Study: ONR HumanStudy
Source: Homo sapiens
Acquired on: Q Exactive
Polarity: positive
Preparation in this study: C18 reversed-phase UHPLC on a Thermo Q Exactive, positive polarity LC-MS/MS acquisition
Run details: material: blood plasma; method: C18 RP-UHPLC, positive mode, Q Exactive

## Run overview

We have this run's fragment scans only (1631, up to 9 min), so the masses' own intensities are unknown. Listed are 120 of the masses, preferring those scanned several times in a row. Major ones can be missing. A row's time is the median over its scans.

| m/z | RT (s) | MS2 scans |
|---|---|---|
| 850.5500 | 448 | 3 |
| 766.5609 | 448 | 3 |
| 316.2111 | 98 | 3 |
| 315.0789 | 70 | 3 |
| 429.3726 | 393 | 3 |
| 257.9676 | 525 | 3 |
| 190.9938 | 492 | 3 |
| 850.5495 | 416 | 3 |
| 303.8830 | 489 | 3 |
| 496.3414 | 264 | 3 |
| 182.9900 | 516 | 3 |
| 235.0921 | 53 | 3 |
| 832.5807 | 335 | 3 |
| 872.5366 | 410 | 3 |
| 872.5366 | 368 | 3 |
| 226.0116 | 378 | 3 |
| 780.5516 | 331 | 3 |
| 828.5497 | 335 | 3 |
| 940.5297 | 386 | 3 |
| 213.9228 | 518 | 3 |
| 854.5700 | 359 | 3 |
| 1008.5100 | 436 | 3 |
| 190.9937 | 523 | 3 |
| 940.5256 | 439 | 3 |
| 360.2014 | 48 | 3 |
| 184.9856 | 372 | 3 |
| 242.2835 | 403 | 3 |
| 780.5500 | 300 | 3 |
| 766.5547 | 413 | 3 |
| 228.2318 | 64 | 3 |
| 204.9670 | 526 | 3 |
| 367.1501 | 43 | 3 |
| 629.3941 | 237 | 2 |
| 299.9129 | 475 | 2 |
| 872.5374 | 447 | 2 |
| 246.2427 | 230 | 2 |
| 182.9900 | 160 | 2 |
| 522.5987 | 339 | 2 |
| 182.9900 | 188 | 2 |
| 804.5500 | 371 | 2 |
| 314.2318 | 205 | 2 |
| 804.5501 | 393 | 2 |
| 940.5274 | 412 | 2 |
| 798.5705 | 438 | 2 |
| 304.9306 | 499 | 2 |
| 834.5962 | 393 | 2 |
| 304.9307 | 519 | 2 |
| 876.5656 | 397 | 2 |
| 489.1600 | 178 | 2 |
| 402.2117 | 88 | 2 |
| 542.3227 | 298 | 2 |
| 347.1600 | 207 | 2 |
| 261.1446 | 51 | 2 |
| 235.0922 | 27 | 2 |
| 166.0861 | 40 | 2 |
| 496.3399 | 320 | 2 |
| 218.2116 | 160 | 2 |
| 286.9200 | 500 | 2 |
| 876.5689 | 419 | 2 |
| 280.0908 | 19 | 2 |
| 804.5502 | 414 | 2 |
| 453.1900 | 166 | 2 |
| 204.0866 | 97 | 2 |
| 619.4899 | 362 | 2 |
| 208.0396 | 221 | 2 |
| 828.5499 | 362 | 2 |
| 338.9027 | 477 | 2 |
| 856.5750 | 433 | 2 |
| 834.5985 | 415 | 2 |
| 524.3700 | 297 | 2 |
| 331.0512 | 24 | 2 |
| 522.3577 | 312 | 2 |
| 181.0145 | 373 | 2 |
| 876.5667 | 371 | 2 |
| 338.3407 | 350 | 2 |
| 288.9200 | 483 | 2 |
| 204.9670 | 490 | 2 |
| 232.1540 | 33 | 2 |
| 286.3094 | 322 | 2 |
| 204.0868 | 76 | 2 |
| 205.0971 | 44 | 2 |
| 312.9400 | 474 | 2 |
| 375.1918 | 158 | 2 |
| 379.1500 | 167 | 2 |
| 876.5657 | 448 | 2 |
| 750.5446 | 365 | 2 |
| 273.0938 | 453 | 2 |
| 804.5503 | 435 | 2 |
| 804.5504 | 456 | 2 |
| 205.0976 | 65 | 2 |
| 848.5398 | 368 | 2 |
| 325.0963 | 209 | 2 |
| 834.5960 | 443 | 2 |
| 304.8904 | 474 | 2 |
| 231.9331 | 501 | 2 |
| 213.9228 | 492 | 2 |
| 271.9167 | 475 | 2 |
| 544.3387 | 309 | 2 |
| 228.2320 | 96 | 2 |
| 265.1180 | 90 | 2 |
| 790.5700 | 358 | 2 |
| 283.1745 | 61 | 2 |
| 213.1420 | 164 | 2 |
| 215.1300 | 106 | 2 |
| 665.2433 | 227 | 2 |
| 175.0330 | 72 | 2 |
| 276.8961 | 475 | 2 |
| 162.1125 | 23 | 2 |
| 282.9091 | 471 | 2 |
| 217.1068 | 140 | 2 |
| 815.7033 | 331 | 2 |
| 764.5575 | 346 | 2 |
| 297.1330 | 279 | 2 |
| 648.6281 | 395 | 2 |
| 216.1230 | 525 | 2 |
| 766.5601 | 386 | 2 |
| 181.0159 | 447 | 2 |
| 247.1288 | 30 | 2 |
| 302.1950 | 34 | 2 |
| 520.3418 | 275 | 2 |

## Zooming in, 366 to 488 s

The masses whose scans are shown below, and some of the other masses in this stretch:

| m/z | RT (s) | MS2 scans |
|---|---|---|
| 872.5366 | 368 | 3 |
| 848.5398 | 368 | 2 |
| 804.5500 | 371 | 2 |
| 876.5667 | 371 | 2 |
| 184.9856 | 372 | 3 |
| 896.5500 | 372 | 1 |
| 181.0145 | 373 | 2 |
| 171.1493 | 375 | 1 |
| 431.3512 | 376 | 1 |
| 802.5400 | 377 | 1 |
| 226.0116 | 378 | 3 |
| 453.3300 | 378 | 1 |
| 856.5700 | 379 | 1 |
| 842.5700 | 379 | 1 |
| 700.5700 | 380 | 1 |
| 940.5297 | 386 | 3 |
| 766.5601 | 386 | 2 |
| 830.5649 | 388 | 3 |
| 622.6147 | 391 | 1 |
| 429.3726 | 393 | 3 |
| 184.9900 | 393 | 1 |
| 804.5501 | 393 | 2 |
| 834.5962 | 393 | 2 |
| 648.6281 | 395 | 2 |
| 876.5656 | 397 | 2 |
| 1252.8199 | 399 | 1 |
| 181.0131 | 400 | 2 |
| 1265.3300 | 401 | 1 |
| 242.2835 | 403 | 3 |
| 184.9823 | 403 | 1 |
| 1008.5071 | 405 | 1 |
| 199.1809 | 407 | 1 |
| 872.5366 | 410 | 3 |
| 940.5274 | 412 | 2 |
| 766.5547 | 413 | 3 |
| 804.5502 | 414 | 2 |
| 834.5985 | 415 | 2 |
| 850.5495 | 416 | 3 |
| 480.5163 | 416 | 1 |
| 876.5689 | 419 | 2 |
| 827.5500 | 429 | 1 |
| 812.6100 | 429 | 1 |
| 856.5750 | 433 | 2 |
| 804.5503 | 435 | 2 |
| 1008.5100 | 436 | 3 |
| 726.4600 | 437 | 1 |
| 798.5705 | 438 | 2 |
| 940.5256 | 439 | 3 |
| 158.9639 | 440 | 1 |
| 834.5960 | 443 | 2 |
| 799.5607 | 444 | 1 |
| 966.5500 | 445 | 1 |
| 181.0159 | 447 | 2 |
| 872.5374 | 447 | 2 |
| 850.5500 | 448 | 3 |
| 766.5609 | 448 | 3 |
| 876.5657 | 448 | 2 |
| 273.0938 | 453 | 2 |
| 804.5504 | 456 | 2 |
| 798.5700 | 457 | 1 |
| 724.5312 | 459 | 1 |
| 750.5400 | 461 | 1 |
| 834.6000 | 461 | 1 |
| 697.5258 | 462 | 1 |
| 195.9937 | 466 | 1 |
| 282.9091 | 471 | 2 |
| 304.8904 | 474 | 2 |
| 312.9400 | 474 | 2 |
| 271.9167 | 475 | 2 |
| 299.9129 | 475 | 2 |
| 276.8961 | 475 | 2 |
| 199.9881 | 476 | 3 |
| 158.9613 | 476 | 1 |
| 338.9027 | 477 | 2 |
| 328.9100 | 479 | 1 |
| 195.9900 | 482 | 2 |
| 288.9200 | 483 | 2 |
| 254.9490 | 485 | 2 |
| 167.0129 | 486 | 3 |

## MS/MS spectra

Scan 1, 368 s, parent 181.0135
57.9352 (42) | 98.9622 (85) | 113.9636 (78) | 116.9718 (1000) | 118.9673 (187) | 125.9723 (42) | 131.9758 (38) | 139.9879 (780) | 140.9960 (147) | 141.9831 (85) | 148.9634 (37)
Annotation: Likely inorganic or metal-containing ion.

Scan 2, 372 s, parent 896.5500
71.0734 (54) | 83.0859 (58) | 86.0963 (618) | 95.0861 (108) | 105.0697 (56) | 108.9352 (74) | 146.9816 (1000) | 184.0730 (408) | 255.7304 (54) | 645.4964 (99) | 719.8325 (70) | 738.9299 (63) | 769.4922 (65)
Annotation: By mass alone: 105.0697 C8H9+, 95.0861 C7H11+, 86.0963 C5H12N+, 83.0859 C6H11+.

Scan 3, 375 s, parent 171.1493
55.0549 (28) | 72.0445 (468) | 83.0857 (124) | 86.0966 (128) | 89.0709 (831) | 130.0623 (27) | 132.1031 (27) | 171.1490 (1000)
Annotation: Likely formula C9H18N2O ([M+H]+, ion C9H19N2O+).
Assigned peaks:
  72.0445 C3H6NO+ loss of C6H13N
  83.0857 C6H11+ loss of C3H8N2O
  86.0966 C5H12N+ loss of C4H7NO
  89.0709 C3H9N2O+ loss of C6H10
  171.1490 C9H19N2O+ (precursor)
Ranked candidates for C9H18N2O [M+H]+:
  3-Cyclohexyl-1,1-dimethylurea, CN(C)C(=O)NC1CCCCC1 (28%)
  none of these (72%)

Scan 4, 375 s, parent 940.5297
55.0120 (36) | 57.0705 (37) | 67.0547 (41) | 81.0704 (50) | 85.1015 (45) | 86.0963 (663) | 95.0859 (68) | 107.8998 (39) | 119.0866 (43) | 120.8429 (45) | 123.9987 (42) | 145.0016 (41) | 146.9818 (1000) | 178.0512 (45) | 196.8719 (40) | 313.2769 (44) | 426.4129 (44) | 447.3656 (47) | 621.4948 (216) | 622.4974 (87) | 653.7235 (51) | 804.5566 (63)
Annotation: By mass alone: 95.0859 C7H11+, 86.0963 C5H12N+, 81.0704 C6H9+. Often a marker: 86.0963 (leucine or isoleucine immonium); isomers are possible.

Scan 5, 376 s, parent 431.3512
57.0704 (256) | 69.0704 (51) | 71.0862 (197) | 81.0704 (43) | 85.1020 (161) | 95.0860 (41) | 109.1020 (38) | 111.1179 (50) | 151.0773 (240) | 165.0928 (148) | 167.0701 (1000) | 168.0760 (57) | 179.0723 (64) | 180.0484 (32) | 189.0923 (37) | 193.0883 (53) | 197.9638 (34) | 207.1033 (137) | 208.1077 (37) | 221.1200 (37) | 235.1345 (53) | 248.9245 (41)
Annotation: Likely formula C28H46O3 ([M+H]+, ion C28H47O3+).
Assigned peaks:
  57.0704 C4H9+
  69.0704 C5H9+
  71.0862 C5H11+
  81.0704 C6H9+
  85.1020 C6H13+
  95.0860 C7H11+
  111.1179 C8H15+
  167.0701 C9H11O3+
  235.1345 C14H19O3+ loss of C14H28
Ranked candidates for C28H46O3 [M+H]+:
  CC(=CCC1=C(O)C(C)=C(C)C(=O)C1=O)CCCC(C)CCCC(C)CCCC(C)C (25%)
  CC1=C(C)C2=C(CCC(C)(CCCC(C)CCCC(C)CCCC(C)C)O2)C(=O)C1=O (19%)
  2-hexadecyl-2,7,8-trimethyl-3,4-dihydrochromene-5,6-dione, CCCCCCCCCCCCCCCCC1(C)CCC2=C(O1)C(C)=C(C)C(=O)C2=O (3%)
  none of these (53%)

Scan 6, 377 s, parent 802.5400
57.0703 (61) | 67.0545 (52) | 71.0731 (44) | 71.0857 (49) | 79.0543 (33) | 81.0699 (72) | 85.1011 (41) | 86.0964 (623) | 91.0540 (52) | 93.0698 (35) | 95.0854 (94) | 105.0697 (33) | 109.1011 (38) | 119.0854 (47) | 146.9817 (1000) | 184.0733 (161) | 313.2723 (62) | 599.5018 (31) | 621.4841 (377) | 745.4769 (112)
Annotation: Likely formula C44H78NO8P ([M+Na]+, ion C44H78NNaO8P+). Class: Glycerophospholipids. This scan alone may not settle the call.
Assigned peaks:
  57.0703 C4H9+
  67.0545 C5H7+
  71.0857 C5H11+
  81.0699 C6H9+
  85.1011 C6H13+
  86.0964 C5H12N+
  91.0540 C7H7+
  95.0854 C7H11+
  119.0854 C9H11+
  146.9817 C2H5NaO4P+
  313.2723 C19H37O3+
  745.4769 C41H71NaO8P+ loss of C3H7N

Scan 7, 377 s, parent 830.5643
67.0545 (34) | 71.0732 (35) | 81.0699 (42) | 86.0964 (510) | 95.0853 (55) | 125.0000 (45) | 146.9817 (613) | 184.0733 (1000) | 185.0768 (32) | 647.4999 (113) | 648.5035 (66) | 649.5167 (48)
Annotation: Composition C46H82NNaO8P+; not identified further. Class: Glycerophospholipids.
Assigned peaks:
  81.0699 C6H9+
  86.0964 C5H12N+
  95.0853 C7H11+
  146.9817 C2H5NaO4P+

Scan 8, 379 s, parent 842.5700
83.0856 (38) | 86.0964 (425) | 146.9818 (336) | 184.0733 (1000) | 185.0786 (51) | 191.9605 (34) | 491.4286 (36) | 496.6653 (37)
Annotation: Best ion formula, uncertain: C47H82NNaO8P+.
Assigned peaks:
  86.0964 C5H12N+
  146.9818 C2H5NaO4P+

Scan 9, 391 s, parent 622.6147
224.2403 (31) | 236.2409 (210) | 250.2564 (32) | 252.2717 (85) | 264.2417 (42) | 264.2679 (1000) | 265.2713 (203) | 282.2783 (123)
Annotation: The fragments point to ceramide: Cer 18:1;O2/22:0, C40H79NO3, [M+H]+.
Assigned peaks:
  264.2679 C18H34N+
  282.2783 C18H36NO+

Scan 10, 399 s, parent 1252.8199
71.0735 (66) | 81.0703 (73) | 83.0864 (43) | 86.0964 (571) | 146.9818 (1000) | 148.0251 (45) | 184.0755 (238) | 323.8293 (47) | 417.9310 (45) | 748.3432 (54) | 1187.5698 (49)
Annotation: By mass alone: 86.0964 C5H12N+, 81.0703 C6H9+.

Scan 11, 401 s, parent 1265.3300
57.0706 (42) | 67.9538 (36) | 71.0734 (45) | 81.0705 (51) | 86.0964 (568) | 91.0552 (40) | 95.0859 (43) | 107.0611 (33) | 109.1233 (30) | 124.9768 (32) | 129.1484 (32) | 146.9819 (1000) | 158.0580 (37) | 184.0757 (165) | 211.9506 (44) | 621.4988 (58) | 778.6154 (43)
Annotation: By mass alone: 86.0964 C5H12N+, 81.0705 C6H9+.

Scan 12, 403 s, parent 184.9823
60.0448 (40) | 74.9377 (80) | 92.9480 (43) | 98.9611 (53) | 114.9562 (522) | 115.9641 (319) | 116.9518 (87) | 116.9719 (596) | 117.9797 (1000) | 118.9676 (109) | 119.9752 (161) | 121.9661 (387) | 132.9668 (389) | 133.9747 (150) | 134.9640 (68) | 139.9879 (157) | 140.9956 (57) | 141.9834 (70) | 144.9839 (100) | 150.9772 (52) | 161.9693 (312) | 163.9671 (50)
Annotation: Likely inorganic or metal-containing ion.

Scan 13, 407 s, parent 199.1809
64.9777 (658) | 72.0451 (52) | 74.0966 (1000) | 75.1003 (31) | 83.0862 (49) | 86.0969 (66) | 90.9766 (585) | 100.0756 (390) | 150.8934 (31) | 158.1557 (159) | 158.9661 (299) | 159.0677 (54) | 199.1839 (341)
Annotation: Best ion formula, uncertain: C11H23N2O+. The call may need more than this one scan.

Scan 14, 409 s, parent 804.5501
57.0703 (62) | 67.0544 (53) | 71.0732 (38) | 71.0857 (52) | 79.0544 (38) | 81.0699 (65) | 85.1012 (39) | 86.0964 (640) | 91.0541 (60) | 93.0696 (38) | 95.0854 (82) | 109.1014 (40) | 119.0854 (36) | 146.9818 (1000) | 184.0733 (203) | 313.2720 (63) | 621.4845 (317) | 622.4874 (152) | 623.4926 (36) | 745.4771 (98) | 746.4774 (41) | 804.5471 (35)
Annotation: Likely formula C44H80NO8P ([M+Na]+, ion C44H80NNaO8P+).
Assigned peaks:
  57.0703 C4H9+
  67.0544 C5H7+
  71.0857 C5H11+
  81.0699 C6H9+
  86.0964 C5H12N+
  91.0541 C7H7+
  95.0854 C7H11+
  109.1014 C8H13+
  146.9818 C2H5NaO4P+
  313.2720 C19H37O3+
  745.4771 C41H71NaO8P+ loss of C3H9N
  746.4774 C40H70NNaO8P+ loss of C4H10
  804.5471 C44H80NNaO8P+ (precursor)

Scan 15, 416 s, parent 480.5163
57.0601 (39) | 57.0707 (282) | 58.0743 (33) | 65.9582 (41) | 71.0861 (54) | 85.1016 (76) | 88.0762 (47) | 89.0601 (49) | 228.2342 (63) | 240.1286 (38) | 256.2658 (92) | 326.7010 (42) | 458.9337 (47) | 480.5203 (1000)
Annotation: By mass alone: 89.0601 C4H9O2+, 88.0762 C4H10NO+, 85.1016 C6H13+, 71.0861 C5H11+, 57.0707 C4H9+. Often a marker: 89.0601 (polyethylene glycol unit); isomers are possible.

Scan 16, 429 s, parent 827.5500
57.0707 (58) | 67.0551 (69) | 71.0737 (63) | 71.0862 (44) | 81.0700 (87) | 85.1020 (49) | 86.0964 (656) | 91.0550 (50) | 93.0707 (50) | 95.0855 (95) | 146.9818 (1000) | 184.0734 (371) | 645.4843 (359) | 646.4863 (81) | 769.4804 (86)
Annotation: By mass alone: 95.0855 C7H11+, 86.0964 C5H12N+, 81.0700 C6H9+, 67.0551 C5H7+, 57.0707 C4H9+.

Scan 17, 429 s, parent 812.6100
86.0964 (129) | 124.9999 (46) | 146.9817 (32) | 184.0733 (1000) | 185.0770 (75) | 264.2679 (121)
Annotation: [M+H]+ of PC 38:3, C46H86NO8P.
Assigned peaks:
  86.0964 C5H12N+
  124.9999 C2H6O4P+
  184.0733 C5H15NO4P+
  264.2679 C18H34N+

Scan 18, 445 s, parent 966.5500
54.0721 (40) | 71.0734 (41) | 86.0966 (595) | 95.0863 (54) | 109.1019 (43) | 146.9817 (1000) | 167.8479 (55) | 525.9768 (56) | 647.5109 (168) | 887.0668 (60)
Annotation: By mass alone: 95.0863 C7H11+, 86.0966 C5H12N+. Often a marker: 86.0966 (leucine or isoleucine immonium); isomers are possible.

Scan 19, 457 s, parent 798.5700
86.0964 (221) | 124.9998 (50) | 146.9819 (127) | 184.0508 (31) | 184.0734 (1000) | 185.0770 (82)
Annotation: Likely formula C44H80NO9P ([M+H]+, ion C44H81NO9P+).
Assigned peaks:
  86.0964 C5H12N+
  124.9998 C2H6O4P+
  184.0734 C5H15NO4P+

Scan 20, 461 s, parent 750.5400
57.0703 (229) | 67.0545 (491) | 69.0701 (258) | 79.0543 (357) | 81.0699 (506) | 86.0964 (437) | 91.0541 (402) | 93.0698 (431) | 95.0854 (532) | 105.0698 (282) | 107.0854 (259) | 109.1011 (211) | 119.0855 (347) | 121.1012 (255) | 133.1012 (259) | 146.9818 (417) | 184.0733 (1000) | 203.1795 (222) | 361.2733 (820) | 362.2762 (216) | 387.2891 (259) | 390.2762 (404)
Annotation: Composition C43H77NO7P+; not identified further.
Assigned peaks:
  57.0703 C4H9+
  67.0545 C5H7+
  69.0701 C5H9+
  79.0543 C6H7+
  81.0699 C6H9+
  86.0964 C5H12N+
  91.0541 C7H7+
  93.0698 C7H9+
  95.0854 C7H11+
  105.0698 C8H9+
  107.0854 C8H11+
  109.1011 C8H13+
  119.0855 C9H11+
  121.1012 C9H13+
  133.1012 C10H13+
  184.0733 C5H15NO4P+
  203.1795 C15H23+
  361.2733 C23H37O3+
  387.2891 C25H39O3+

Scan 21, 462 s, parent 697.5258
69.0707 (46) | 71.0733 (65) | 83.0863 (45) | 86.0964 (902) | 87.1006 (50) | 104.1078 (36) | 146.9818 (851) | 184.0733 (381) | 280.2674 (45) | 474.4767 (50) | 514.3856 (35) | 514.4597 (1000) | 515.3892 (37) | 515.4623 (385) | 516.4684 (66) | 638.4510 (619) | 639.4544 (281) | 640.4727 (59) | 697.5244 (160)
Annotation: [M+Na]+ of SM 32:1;O2, C37H75N2O6P.
Assigned peaks:
  69.0707 C5H9+
  83.0863 C6H11+
  86.0964 C5H12N+
  146.9818 C2H5NaO4P+
  638.4510 C34H66NNaO6P+ loss of C3H9N
  697.5244 C37H75N2NaO6P+ (precursor)

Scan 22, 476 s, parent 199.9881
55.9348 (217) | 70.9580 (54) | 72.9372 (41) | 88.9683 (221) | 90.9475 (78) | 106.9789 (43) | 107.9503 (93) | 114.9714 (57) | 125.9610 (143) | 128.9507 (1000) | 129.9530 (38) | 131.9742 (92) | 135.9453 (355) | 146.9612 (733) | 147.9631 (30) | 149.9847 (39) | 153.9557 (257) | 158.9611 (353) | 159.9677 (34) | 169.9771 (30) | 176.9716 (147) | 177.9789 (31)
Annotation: Likely inorganic or metal-containing ion.

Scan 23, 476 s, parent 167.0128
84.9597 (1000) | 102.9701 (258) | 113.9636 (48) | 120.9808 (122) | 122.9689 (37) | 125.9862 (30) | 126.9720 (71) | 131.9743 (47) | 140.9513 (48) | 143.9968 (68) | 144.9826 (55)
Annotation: Likely inorganic or metal-containing ion.

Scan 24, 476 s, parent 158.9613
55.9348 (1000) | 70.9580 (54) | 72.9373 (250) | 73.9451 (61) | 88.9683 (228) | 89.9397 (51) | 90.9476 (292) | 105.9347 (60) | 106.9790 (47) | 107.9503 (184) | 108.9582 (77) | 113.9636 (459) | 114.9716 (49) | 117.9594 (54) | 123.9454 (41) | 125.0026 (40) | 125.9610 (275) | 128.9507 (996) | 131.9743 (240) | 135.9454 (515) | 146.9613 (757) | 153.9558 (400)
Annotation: Likely salt cluster ion.

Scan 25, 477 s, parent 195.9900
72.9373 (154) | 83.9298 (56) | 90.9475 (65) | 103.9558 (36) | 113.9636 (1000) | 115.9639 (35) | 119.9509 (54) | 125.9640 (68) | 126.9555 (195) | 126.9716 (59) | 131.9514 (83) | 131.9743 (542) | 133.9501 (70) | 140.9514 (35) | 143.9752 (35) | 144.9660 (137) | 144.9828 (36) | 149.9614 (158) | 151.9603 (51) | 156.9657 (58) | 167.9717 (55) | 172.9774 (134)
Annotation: Likely inorganic or metal-containing ion.

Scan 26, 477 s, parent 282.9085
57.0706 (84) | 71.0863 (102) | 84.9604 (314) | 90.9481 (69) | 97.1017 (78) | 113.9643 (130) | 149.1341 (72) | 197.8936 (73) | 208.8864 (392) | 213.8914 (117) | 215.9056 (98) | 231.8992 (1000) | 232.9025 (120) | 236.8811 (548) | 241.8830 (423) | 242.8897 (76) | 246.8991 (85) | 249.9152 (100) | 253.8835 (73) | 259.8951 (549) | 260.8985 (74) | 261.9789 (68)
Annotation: Likely inorganic or metal-containing ion.

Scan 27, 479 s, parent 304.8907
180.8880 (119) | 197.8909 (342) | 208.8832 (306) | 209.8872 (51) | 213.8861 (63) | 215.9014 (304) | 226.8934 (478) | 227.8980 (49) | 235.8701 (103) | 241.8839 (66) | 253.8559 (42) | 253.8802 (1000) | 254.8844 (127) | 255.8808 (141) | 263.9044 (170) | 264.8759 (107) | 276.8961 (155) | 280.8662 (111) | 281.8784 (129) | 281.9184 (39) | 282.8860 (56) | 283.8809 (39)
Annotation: Likely inorganic or metal-containing ion.

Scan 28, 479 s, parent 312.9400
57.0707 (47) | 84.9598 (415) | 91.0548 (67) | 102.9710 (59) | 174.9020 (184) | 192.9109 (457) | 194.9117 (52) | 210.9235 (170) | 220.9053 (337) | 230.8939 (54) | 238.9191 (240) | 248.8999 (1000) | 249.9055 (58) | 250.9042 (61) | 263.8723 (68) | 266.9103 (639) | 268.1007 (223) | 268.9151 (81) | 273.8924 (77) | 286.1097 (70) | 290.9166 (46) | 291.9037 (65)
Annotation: Likely inorganic or metal-containing ion.

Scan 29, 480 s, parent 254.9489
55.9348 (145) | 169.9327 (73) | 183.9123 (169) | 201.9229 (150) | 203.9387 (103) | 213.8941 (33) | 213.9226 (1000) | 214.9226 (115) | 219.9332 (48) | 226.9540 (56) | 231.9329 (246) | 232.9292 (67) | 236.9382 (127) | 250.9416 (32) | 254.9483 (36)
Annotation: Likely inorganic or metal-containing ion.

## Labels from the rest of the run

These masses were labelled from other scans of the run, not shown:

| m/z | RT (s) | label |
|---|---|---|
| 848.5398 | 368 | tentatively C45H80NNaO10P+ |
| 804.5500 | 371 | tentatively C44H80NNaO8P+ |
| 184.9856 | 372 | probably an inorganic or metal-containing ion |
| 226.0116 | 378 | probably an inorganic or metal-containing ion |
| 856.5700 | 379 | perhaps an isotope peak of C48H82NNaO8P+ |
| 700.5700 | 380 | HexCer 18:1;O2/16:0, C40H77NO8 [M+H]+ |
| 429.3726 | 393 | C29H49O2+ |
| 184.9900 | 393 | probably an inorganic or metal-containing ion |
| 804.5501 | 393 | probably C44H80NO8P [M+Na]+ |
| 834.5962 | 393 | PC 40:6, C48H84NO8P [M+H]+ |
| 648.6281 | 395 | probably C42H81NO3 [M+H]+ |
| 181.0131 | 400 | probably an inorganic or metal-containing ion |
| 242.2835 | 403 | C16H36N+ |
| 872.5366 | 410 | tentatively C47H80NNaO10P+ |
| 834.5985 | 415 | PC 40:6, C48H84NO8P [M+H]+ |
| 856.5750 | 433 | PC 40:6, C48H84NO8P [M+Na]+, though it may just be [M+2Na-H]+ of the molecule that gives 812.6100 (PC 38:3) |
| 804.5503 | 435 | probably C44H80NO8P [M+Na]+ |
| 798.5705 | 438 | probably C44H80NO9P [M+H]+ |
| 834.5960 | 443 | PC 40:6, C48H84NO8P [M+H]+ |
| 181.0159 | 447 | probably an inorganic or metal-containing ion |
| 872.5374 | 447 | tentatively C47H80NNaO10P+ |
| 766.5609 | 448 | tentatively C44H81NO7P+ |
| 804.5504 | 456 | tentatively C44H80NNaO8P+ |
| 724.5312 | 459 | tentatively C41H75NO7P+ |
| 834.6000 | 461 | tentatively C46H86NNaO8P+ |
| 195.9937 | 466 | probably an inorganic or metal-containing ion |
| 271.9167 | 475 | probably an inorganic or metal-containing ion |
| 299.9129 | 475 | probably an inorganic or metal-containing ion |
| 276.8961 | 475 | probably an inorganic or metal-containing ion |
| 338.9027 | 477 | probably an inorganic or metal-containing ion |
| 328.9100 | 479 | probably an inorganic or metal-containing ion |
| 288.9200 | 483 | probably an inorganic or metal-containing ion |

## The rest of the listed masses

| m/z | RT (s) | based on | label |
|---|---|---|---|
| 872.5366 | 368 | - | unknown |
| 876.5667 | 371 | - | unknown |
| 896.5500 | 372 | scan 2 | unknown |
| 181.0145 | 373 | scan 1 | probably an inorganic or metal-containing ion |
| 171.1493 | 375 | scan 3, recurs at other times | probably C9H18N2O [M+H]+ (perhaps background, or a peak's tail) |
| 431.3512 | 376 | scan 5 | probably C28H46O3 [M+H]+ |
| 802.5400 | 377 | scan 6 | probably C44H78NO8P [M+Na]+ |
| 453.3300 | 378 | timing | probably [M+Na]+ of the molecule that gives 431.3512 (C28H46O3) |
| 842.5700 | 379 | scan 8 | tentatively C47H82NNaO8P+ |
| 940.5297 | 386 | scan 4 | unknown |
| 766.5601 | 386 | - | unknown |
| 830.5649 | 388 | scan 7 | C46H82NNaO8P+ |
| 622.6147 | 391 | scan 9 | Cer 18:1;O2/22:0, C40H79NO3 [M+H]+ |
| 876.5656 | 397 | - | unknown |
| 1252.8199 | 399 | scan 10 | unknown |
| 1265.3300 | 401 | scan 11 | unknown |
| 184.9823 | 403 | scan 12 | probably an inorganic or metal-containing ion |
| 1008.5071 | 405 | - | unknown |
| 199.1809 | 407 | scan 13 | tentatively C11H23N2O+ |
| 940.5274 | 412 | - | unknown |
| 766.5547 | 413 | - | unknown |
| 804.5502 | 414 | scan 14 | probably C44H80NO8P [M+Na]+ |
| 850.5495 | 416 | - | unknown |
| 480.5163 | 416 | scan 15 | unknown |
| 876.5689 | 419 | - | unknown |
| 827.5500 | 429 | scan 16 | unknown |
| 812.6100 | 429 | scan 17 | PC 38:3, C46H86NO8P [M+H]+ |
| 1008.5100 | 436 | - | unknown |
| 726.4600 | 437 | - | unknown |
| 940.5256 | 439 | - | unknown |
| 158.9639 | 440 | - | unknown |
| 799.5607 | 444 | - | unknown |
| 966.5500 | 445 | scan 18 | unknown |
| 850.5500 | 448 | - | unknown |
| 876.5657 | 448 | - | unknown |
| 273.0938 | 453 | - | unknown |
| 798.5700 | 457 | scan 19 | probably C44H80NO9P [M+H]+ |
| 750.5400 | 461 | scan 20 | C43H77NO7P+ |
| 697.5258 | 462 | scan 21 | SM 32:1;O2, C37H75N2O6P [M+Na]+ |
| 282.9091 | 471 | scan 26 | probably an inorganic or metal-containing ion |
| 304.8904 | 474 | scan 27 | probably an inorganic or metal-containing ion |
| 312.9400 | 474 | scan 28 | probably an inorganic or metal-containing ion |
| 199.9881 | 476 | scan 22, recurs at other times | probably an inorganic or metal-containing ion (perhaps background, or a peak's tail) |
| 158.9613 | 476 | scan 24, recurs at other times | probably a salt cluster ion (perhaps background, or a peak's tail) |
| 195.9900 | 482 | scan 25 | probably an inorganic or metal-containing ion |
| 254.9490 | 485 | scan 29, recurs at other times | probably an inorganic or metal-containing ion (perhaps background, or a peak's tail) |
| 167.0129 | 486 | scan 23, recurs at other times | probably an inorganic or metal-containing ion (perhaps background, or a peak's tail) |

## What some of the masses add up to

- At 376 s, 2 masses probably come from one molecule, C28H46O3: 431.3512 [M+H]+ and 453.3300 [M+Na]+.